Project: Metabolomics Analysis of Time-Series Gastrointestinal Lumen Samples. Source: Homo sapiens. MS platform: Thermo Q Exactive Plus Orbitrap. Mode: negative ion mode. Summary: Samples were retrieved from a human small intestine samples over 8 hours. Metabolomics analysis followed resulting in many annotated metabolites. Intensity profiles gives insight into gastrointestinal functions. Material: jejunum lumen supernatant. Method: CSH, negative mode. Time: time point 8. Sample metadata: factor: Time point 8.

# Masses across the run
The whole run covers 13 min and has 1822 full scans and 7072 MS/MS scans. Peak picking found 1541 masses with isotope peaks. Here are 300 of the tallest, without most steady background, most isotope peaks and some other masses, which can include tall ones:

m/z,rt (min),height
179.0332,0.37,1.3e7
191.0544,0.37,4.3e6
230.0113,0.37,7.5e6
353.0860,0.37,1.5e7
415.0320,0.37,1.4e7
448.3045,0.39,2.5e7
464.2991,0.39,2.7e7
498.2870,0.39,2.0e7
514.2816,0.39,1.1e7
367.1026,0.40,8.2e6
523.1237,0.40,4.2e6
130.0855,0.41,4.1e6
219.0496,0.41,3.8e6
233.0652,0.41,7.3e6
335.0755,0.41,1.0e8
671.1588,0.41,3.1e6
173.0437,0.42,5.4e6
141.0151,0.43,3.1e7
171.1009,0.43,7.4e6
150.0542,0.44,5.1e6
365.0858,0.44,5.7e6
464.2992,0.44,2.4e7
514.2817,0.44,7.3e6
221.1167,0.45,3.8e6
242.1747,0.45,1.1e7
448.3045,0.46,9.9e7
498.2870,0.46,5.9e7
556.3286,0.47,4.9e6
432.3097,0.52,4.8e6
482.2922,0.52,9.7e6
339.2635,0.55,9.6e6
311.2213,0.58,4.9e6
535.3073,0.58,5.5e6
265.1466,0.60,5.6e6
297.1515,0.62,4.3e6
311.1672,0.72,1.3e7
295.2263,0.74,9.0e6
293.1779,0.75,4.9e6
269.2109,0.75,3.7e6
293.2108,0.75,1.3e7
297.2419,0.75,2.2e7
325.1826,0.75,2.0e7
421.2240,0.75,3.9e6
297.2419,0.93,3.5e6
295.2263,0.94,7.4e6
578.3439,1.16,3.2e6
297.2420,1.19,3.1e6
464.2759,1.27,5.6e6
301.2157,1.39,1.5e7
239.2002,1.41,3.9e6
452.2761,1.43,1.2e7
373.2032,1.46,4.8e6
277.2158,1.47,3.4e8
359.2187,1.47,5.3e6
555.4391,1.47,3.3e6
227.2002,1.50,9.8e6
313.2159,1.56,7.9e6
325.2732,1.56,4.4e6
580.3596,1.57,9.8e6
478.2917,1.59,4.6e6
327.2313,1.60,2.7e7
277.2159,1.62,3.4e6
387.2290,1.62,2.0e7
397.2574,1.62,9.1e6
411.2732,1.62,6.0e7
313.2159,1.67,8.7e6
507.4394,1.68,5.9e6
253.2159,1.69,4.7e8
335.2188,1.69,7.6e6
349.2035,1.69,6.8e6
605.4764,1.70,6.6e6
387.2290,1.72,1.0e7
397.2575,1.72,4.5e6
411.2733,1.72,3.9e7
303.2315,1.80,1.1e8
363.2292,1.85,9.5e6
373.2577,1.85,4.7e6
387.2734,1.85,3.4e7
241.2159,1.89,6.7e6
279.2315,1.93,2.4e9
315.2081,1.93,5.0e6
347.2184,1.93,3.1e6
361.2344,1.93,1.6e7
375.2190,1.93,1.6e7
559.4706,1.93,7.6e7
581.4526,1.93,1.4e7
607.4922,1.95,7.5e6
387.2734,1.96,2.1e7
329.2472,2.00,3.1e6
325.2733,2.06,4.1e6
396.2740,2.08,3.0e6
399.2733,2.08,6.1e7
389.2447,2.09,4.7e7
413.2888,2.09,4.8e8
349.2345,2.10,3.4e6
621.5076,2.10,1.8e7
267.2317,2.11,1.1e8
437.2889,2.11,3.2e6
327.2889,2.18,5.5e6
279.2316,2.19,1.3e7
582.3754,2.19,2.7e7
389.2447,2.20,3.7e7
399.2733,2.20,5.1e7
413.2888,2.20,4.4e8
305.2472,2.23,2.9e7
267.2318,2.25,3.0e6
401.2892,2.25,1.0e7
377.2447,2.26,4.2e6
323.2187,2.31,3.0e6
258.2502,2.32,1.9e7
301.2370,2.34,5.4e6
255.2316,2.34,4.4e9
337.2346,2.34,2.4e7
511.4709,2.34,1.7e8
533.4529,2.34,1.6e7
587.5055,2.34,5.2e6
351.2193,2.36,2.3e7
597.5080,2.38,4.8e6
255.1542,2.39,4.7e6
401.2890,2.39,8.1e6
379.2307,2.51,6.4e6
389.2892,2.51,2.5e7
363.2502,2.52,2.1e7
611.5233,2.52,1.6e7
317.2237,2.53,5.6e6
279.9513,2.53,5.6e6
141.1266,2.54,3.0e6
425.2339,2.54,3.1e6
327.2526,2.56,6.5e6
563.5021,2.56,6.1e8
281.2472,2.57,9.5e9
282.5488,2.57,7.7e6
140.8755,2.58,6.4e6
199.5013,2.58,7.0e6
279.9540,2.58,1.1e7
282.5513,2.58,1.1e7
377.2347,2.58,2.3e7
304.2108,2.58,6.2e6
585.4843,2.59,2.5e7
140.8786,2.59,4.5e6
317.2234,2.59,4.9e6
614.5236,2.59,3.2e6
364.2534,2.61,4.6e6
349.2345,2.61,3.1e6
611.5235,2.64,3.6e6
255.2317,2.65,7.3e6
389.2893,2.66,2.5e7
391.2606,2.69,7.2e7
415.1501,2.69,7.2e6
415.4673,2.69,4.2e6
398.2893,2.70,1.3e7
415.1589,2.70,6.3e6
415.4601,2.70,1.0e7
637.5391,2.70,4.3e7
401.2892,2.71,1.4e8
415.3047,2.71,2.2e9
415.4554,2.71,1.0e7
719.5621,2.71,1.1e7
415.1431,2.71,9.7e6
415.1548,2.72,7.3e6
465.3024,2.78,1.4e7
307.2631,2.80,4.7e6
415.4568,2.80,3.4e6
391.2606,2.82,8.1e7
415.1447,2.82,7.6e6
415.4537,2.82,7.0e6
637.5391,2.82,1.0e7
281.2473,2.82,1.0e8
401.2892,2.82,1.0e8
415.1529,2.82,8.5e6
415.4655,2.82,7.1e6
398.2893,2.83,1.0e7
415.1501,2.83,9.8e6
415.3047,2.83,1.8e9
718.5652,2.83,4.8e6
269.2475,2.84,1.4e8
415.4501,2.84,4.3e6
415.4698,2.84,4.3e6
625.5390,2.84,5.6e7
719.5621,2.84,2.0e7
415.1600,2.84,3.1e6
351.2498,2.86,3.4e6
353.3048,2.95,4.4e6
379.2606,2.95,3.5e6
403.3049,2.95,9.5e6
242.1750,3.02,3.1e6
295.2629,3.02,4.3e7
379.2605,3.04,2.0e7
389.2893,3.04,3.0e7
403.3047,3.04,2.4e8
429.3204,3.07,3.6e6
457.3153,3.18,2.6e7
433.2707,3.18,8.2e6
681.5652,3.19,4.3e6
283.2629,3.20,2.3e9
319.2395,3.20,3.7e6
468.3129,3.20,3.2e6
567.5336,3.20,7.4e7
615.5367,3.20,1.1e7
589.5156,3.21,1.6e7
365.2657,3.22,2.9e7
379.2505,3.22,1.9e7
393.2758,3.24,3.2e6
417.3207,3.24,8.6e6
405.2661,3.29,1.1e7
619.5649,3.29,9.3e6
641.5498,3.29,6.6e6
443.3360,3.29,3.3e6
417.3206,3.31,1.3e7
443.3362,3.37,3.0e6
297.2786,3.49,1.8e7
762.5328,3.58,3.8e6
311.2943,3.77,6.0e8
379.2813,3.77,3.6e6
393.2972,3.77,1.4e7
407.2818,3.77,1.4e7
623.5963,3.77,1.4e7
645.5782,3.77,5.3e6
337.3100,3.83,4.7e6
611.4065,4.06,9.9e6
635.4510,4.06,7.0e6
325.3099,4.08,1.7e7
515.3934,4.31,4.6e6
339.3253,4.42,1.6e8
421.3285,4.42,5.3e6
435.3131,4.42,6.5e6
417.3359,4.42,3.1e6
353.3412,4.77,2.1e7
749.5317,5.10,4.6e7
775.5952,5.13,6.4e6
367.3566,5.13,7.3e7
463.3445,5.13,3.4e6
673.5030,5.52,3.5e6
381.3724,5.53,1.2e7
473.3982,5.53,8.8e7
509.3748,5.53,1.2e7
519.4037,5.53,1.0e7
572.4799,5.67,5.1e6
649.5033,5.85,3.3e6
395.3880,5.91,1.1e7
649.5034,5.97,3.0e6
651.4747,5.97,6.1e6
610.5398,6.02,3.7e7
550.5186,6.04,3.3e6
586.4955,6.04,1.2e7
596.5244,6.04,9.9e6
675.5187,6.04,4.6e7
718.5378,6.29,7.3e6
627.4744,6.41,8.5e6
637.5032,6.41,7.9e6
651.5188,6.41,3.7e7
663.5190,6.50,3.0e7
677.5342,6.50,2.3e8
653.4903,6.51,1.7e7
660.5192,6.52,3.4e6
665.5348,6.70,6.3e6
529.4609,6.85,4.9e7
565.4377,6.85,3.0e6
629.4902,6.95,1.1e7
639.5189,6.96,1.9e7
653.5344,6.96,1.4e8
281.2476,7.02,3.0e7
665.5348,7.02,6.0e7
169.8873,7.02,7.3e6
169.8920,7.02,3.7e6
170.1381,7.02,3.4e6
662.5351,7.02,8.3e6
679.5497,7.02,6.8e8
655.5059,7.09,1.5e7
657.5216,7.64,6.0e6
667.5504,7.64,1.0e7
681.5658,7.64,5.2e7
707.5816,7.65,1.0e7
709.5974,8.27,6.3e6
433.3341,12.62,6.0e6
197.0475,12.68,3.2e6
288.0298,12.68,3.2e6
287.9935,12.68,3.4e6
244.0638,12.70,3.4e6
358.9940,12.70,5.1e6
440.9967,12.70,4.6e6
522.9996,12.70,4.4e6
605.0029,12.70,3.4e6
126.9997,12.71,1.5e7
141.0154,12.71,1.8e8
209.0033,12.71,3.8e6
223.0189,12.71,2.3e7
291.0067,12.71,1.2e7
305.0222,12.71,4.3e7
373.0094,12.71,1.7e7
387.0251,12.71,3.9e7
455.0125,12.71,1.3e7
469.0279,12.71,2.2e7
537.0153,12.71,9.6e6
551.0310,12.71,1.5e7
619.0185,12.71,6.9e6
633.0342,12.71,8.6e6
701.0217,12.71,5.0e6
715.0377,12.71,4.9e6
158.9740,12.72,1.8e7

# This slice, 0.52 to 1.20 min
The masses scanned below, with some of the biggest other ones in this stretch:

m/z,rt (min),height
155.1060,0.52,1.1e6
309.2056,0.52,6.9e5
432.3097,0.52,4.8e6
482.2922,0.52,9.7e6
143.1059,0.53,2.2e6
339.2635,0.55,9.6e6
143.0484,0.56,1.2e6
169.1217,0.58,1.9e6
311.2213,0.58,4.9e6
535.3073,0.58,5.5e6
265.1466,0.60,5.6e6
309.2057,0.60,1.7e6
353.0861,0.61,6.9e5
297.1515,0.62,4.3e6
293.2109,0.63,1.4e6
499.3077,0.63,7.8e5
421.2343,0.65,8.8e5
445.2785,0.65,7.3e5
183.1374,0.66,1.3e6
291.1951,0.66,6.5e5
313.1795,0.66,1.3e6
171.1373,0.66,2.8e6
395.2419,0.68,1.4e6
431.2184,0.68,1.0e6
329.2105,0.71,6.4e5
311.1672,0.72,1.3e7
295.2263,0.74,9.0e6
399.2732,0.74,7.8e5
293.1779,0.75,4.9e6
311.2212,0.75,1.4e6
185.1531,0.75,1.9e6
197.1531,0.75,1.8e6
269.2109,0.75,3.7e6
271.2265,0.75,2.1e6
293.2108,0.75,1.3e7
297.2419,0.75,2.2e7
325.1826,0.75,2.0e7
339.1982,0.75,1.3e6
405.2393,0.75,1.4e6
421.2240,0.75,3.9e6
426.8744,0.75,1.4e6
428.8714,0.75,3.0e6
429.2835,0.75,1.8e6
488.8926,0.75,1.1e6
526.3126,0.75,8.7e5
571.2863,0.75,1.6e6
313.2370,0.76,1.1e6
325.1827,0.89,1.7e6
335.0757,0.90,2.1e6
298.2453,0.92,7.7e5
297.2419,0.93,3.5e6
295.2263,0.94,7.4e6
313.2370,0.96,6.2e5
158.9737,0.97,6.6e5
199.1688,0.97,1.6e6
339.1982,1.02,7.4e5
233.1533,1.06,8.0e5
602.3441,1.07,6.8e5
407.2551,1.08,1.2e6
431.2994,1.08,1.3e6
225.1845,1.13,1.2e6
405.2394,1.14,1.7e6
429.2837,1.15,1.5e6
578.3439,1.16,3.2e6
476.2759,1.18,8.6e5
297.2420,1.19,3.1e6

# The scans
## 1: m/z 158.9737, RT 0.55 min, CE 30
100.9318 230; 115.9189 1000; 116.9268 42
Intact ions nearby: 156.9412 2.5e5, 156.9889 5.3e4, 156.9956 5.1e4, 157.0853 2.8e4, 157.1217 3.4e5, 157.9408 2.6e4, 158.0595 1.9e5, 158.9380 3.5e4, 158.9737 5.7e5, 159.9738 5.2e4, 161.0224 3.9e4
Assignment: Likely inorganic or metal-containing ion.

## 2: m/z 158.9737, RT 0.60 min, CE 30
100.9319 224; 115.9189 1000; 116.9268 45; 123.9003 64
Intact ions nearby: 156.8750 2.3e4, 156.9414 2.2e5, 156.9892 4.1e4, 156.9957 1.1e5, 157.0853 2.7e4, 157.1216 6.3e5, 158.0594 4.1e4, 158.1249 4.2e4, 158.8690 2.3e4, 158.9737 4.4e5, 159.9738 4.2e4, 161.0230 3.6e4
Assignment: Likely inorganic or metal-containing ion.

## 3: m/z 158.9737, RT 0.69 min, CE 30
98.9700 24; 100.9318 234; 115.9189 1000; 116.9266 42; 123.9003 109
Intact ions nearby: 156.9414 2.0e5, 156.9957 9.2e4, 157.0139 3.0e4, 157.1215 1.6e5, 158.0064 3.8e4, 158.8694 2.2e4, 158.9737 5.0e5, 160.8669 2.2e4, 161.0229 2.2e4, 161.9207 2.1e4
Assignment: Likely inorganic or metal-containing ion.

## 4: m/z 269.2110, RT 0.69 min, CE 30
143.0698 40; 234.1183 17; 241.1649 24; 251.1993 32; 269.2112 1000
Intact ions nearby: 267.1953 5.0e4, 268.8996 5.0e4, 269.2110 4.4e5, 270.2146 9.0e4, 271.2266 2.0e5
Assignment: Composition C16H29O3-; not identified further.
Ranked candidates for C16H30O3 [M-H]-: 4-keto palmitic acid, CCCCCCCCCCCCC(=O)CCC(=O)O (0.11); 10-keto palmitic acid, CCCCCCC(=O)CCCCCCCCC(=O)O (0.09); 11-Oxohexadecanoic acid, CCCCCC(=O)CCCCCCCCCC(=O)O (0.05); none of these (0.75)
Peak assignments: 269.2112: C16H29O3- precursor; 251.1993: C16H27O2- (loss of H2O); 143.0698: C7H11O3- (loss of C9H18)

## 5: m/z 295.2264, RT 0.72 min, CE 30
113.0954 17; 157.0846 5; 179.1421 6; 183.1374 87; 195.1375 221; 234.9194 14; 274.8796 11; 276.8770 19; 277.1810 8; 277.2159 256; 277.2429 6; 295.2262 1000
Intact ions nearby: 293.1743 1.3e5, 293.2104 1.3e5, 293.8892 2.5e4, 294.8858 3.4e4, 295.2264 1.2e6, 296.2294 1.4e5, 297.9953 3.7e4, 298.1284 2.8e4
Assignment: Composition C18H31O3-; not identified further.
Peak assignments: 295.2262: C18H31O3- precursor; 277.2159: C18H29O2- (loss of H2O); 195.1375: C12H19O2- (loss of C6H12O); 183.1374: C11H19O2- (loss of C7H12O); 113.0954: C7H13O- (loss of C11H18O2)

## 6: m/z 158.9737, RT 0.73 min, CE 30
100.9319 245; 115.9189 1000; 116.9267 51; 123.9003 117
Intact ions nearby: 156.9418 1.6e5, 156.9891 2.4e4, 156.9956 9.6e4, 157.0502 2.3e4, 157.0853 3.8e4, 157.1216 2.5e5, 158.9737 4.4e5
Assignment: Likely inorganic or metal-containing ion.

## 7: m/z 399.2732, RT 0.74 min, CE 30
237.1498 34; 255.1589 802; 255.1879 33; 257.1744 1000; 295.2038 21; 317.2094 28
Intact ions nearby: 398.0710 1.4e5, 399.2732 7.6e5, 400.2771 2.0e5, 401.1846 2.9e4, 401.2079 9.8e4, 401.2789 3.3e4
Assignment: Composition C22H39O6-; not identified further.
Peak assignments: 257.1744: C14H25O4- (loss of C8H14O2); 255.1589: C14H23O4- (loss of C8H16O2)

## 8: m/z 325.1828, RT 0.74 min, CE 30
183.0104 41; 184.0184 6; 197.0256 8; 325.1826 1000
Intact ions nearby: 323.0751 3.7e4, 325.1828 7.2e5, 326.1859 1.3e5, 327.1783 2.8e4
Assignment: Tentatively 4-dodecan-6-ylbenzenesulfonic acid, CCCCCCC(CCCCC)c1ccc(S(=O)(=O)O)cc1 or a related isomer (C18H30O3S, [M-H]-). Class: Benzene and substituted derivatives.
Peak assignments: 325.1826: C18H29O3S- precursor; 197.0256: C9H9O3S- (loss of C9H20); 184.0184: C8H8O3S-•; 183.0104: C8H7O3S- (loss of C10H22)

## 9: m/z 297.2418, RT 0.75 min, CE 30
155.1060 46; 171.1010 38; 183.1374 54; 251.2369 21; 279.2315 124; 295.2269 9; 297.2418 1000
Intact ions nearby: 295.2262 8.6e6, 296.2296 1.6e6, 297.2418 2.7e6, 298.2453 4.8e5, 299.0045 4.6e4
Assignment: Composition C18H33O3-; not identified further.
Peak assignments: 297.2418: C18H33O3- precursor; 279.2315: C18H31O2- (loss of H2O); 251.2369: C17H31O- (loss of CH2O2); 183.1374: C11H19O2- (loss of C7H14O); 171.1010: C9H15O3- (loss of C9H18); 155.1060: C9H15O2- (loss of C9H18O)

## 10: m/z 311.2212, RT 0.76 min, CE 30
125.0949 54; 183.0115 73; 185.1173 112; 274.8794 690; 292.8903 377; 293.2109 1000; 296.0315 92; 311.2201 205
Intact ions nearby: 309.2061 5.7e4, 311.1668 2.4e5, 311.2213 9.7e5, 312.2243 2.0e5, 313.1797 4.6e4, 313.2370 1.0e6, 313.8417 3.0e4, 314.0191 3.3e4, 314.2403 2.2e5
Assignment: Likely formula C18H32O4 ([M-H]-, ion C18H31O4-).
Ranked candidates for C18H32O4 [M-H]-: CCCCCC1OC1CC1OC1CCCCCCCC(=O)O (0.08); none of these (0.92)
Peak assignments: 311.2201: C18H31O4- precursor; 293.2109: C18H29O3- (loss of H2O); 185.1173: C10H17O3- (loss of C8H14O)

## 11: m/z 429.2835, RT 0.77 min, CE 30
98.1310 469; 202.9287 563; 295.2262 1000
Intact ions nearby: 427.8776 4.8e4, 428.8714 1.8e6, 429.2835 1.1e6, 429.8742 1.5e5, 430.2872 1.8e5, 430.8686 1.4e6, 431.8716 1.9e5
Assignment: Ion formula probably C23H41O7-. Some main peaks are unassigned, so the spectrum may be mixed. The spectrum may be mixed.

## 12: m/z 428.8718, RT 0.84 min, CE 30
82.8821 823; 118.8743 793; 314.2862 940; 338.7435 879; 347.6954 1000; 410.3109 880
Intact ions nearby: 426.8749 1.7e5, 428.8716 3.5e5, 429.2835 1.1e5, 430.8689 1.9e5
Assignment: Likely inorganic or metal-containing ion.

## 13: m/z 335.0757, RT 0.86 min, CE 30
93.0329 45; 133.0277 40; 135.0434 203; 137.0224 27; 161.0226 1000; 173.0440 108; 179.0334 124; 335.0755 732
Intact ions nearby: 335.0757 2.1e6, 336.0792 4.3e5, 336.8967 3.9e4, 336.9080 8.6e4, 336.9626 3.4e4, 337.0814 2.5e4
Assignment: Likely formula C16H16O8 ([M-H]-, ion C16H15O8-).
Ranked candidates for C16H16O8 [M-H]-: 3-Caffeoylquinic acid lactone, O=C(C=Cc1ccc(O)c(O)c1)OC1CC2(O)CC(OC2=O)C1O (0.10); 4-Caffeoyl-1,5-quinide, O=C(C=Cc1ccc(O)c(O)c1)OC1C(O)CC2(O)CC1OC2=O (0.09); 4-o-caffeoylshikimic acid, O=C(C=Cc1ccc(O)c(O)c1)OC1C(O)C=C(C(=O)O)CC1O (0.04); Dactylifric acid, O=C(C=Cc1ccc(O)c(O)c1)OC1C=C(C(=O)O)CC(O)C1O (0.04); O=C(C=Cc1ccc(O)c(O)c1)OC1CC2(O)CC(O)C1OC2=O (0.03); none of these (0.70)
Peak assignments: 335.0755: C16H15O8- precursor; 179.0334: C9H7O4- (loss of C7H8O4); 173.0440: C7H9O5- (loss of C9H6O3); 161.0226: C9H5O3- (loss of C7H10O5); 135.0434: C8H7O2-; 133.0277: C8H5O2-; 93.0329: C6H5O-

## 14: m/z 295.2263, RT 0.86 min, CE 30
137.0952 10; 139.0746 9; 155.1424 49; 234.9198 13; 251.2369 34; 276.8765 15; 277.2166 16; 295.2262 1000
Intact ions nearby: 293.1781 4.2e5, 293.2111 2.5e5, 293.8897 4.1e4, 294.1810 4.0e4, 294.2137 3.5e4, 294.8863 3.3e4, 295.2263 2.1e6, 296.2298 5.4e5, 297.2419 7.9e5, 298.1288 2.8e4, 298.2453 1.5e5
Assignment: Composition C18H31O3-; not identified further.
Peak assignments: 295.2262: C18H31O3- precursor; 277.2166: C18H29O2- (loss of H2O); 251.2369: C17H31O- (loss of CO2); 155.1424: C10H19O- (loss of C8H12O2); 139.0746: C8H11O2- (loss of C10H20O); 137.0952: C9H13O- (loss of C9H18O2)

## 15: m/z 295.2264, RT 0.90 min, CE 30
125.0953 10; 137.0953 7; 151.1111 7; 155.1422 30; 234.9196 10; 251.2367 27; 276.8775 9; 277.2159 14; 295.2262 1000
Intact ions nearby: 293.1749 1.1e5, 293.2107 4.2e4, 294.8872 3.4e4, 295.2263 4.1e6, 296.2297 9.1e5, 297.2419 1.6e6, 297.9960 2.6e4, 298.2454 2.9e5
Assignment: Composition C18H31O3-; not identified further.
Peak assignments: 295.2262: C18H31O3- precursor; 277.2159: C18H29O2- (loss of H2O); 251.2367: C17H31O- (loss of CO2); 155.1422: C10H19O- (loss of C8H12O2); 151.1111: C10H15O- (loss of C8H16O2); 137.0953: C9H13O- (loss of C9H18O2); 125.0953: C8H13O- (loss of C10H18O2)

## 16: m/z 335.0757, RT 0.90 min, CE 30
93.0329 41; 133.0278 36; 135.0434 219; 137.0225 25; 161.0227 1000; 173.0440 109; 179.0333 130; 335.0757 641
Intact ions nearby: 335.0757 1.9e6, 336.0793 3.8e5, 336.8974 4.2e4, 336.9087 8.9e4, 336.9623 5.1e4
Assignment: Likely formula C16H16O8 ([M-H]-, ion C16H15O8-).
Ranked candidates for C16H16O8 [M-H]-: 3-Caffeoylquinic acid lactone, O=C(C=Cc1ccc(O)c(O)c1)OC1CC2(O)CC(OC2=O)C1O (0.10); 4-Caffeoyl-1,5-quinide, O=C(C=Cc1ccc(O)c(O)c1)OC1C(O)CC2(O)CC1OC2=O (0.09); 4-o-caffeoylshikimic acid, O=C(C=Cc1ccc(O)c(O)c1)OC1C(O)C=C(C(=O)O)CC1O (0.04); Dactylifric acid, O=C(C=Cc1ccc(O)c(O)c1)OC1C=C(C(=O)O)CC(O)C1O (0.04); O=C(C=Cc1ccc(O)c(O)c1)OC1CC2(O)CC(O)C1OC2=O (0.03); none of these (0.70)
Peak assignments: 335.0757: C16H15O8- precursor; 179.0333: C9H7O4- (loss of C7H8O4); 173.0440: C7H9O5- (loss of C9H6O3); 161.0227: C9H5O3- (loss of C7H10O5); 135.0434: C8H7O2-; 93.0329: C6H5O-

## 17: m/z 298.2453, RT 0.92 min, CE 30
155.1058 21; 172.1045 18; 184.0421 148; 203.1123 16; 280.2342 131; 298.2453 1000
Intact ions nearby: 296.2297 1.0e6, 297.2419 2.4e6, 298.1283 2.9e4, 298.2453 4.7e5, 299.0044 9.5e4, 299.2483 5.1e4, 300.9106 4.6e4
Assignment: Ion formula probably C18H33O3-. The selected precursor is its M+1 isotope peak.

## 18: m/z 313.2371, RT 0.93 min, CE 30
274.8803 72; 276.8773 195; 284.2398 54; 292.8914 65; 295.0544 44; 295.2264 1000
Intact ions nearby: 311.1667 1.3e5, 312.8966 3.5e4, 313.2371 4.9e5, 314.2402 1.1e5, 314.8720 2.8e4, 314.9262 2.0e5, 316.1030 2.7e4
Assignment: Composition C18H33O4-; not identified further.
Peak assignments: 295.2264: C18H31O3- (loss of H2O)

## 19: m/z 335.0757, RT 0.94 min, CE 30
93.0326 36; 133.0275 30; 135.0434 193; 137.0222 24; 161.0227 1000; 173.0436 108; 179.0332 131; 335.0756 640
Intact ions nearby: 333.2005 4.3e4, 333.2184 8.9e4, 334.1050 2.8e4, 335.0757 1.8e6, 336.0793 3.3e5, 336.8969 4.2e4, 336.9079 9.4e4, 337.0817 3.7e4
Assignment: Likely formula C16H16O8 ([M-H]-, ion C16H15O8-).
Ranked candidates for C16H16O8 [M-H]-: 3-Caffeoylquinic acid lactone, O=C(C=Cc1ccc(O)c(O)c1)OC1CC2(O)CC(OC2=O)C1O (0.10); 4-Caffeoyl-1,5-quinide, O=C(C=Cc1ccc(O)c(O)c1)OC1C(O)CC2(O)CC1OC2=O (0.09); 4-o-caffeoylshikimic acid, O=C(C=Cc1ccc(O)c(O)c1)OC1C(O)C=C(C(=O)O)CC1O (0.04); Dactylifric acid, O=C(C=Cc1ccc(O)c(O)c1)OC1C=C(C(=O)O)CC(O)C1O (0.04); O=C(C=Cc1ccc(O)c(O)c1)OC1CC2(O)CC(O)C1OC2=O (0.03); none of these (0.70)
Peak assignments: 335.0756: C16H15O8- precursor; 179.0332: C9H7O4- (loss of C7H8O4); 173.0436: C7H9O5- (loss of C9H6O3); 161.0227: C9H5O3- (loss of C7H10O5); 135.0434: C8H7O2-

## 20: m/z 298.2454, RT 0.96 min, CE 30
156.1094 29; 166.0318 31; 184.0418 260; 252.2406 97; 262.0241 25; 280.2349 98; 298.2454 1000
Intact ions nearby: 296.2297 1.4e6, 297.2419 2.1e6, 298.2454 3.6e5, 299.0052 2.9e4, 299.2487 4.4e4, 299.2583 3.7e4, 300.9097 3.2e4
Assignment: Ion formula probably C18H33O3-. The selected precursor is its M+1 isotope peak.

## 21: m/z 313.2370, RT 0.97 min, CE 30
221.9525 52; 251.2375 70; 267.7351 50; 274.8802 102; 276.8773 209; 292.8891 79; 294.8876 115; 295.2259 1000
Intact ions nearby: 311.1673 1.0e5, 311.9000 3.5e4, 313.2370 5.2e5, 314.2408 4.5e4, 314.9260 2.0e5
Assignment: Composition C18H33O4-; not identified further. Class: Fatty Acyls.
Peak assignments: 295.2259: C18H31O3- (loss of H2O); 251.2375: C17H31O- (loss of CH2O3)

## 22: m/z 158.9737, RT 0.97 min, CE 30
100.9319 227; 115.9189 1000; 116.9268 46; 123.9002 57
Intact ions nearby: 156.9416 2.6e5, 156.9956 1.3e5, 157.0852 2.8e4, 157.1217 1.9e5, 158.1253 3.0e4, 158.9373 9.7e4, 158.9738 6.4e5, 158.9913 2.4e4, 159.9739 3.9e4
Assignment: Likely inorganic or metal-containing ion.

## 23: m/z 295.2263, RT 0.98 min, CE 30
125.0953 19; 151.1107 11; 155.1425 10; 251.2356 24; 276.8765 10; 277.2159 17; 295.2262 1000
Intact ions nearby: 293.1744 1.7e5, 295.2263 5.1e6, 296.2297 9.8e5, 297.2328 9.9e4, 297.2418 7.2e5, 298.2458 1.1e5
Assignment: Composition C18H31O3-; not identified further. Class: Fatty Acyls.
Peak assignments: 295.2262: C18H31O3- precursor; 277.2159: C18H29O2- (loss of H2O); 251.2356: C17H31O- (loss of CO2); 155.1425: C10H19O- (loss of C8H12O2); 151.1107: C10H15O- (loss of C8H16O2); 125.0953: C8H13O- (loss of C10H18O2)

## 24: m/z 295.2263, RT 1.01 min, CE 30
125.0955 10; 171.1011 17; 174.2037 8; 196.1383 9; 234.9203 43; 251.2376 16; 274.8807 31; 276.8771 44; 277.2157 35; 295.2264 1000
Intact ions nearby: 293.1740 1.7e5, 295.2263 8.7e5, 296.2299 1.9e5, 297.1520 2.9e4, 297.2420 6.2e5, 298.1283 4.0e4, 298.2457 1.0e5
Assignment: Composition C18H31O3-; not identified further. Possibly formed in the source.

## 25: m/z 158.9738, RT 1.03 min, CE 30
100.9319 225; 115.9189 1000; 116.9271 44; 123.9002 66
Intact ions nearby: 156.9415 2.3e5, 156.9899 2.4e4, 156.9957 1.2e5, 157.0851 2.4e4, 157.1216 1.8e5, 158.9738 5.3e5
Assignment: Likely inorganic or metal-containing ion.

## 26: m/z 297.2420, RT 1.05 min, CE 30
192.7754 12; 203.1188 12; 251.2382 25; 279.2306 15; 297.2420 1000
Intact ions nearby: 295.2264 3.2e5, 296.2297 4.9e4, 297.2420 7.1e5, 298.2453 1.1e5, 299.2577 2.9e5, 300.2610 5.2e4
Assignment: Composition C18H33O3-; not identified further. Possibly formed in the source.
Peak assignments: 297.2420: C18H33O3- precursor; 279.2306: C18H31O2- (loss of H2O); 251.2382: C17H31O- (loss of CH2O2)

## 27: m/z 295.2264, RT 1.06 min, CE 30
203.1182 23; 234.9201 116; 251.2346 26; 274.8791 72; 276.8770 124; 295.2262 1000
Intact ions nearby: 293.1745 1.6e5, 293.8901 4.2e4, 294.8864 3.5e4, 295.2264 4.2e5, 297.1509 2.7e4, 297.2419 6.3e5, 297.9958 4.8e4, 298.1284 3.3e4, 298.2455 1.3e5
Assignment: Composition C18H31O3-; not identified further. This scan alone may not settle the call.

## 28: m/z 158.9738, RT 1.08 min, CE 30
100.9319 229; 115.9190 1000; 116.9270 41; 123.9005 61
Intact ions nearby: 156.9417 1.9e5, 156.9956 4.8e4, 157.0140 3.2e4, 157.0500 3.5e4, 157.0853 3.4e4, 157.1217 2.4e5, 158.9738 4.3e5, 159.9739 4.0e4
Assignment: Likely inorganic or metal-containing ion.

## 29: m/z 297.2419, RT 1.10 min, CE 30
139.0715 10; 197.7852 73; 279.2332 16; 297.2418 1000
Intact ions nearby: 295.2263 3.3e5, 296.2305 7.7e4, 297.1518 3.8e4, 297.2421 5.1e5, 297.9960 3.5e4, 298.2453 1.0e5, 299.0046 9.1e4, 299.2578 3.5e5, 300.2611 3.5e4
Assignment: Ion formula probably C18H33O3-. Possibly formed in the source.

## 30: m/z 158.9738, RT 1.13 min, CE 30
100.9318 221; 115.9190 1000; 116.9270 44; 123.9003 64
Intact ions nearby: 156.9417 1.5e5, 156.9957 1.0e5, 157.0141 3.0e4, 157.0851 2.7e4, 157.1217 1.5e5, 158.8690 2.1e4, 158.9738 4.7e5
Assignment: Likely inorganic or metal-containing ion.

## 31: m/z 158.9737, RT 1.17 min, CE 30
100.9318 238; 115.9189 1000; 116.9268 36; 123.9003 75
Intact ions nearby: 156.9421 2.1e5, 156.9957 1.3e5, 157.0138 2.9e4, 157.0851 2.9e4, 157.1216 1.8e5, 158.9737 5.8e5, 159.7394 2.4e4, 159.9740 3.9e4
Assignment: Likely inorganic or metal-containing ion.

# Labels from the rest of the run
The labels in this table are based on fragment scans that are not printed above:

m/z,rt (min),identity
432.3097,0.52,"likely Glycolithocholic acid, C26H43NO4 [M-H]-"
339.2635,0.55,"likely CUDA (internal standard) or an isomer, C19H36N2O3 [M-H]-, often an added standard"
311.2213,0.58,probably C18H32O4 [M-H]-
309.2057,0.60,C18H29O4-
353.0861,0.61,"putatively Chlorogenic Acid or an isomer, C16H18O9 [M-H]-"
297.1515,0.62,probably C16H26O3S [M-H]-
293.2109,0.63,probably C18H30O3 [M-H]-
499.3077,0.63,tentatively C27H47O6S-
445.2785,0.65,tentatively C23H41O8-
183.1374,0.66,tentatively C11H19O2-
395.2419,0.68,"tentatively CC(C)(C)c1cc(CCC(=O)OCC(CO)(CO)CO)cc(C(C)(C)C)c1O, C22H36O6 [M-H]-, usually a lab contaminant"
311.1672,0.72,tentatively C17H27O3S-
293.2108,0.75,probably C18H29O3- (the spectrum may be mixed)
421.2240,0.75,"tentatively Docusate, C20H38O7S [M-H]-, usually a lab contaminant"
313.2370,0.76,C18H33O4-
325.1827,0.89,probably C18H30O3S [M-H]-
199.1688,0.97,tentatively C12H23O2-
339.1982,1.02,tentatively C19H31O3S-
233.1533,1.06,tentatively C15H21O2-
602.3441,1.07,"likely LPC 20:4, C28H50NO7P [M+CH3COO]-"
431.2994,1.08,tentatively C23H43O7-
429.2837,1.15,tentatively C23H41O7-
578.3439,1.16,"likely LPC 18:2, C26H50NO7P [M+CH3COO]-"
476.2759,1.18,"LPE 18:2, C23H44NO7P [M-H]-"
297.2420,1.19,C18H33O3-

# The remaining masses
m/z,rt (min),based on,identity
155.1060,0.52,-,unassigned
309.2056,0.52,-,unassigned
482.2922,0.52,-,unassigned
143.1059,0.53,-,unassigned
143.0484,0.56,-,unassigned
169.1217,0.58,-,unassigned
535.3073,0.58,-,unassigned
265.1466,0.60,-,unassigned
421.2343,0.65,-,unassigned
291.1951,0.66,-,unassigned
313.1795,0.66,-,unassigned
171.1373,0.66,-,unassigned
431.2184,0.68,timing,"probably [M+Cl]- of the molecule that gives 395.2419 (C22H36O6), usually a lab contaminant"
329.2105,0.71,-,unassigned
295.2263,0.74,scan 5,C18H31O3-
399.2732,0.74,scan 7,C22H39O6-
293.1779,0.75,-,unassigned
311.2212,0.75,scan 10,probably C18H32O4 [M-H]-
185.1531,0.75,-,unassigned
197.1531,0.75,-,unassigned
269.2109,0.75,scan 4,C16H29O3-
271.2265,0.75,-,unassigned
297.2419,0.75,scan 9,C18H33O3-
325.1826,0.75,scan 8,"tentatively 4-dodecan-6-ylbenzenesulfonic acid or an isomer, C18H30O3S [M-H]-, usually a lab contaminant"
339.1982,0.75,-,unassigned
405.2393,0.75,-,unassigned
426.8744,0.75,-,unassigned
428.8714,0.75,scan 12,probably an inorganic or metal-containing ion
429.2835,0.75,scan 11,tentatively C23H41O7- (the spectrum may be mixed)
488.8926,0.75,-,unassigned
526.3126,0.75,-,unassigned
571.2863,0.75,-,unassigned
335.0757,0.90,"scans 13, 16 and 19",probably C16H16O8 [M-H]-
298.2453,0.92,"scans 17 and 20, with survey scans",probably an isotope peak of 297.2419
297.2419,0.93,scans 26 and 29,C18H33O3-
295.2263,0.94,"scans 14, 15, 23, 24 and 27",C18H31O3-
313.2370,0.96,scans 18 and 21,C18H33O4-
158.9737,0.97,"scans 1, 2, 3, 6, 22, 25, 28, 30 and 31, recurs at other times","probably an inorganic or metal-containing ion (perhaps background, or a peak's tail)"
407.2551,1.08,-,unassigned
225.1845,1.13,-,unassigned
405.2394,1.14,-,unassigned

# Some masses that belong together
- At 0.68 min, 2 masses probably come from one molecule, tentatively CC(C)(C)c1cc(CCC(=O)OCC(CO)(CO)CO)cc(C(C)(C)C)c1O (C22H36O6), usually a lab contaminant: 395.2419 [M-H]- and 431.2184 [M+Cl]-.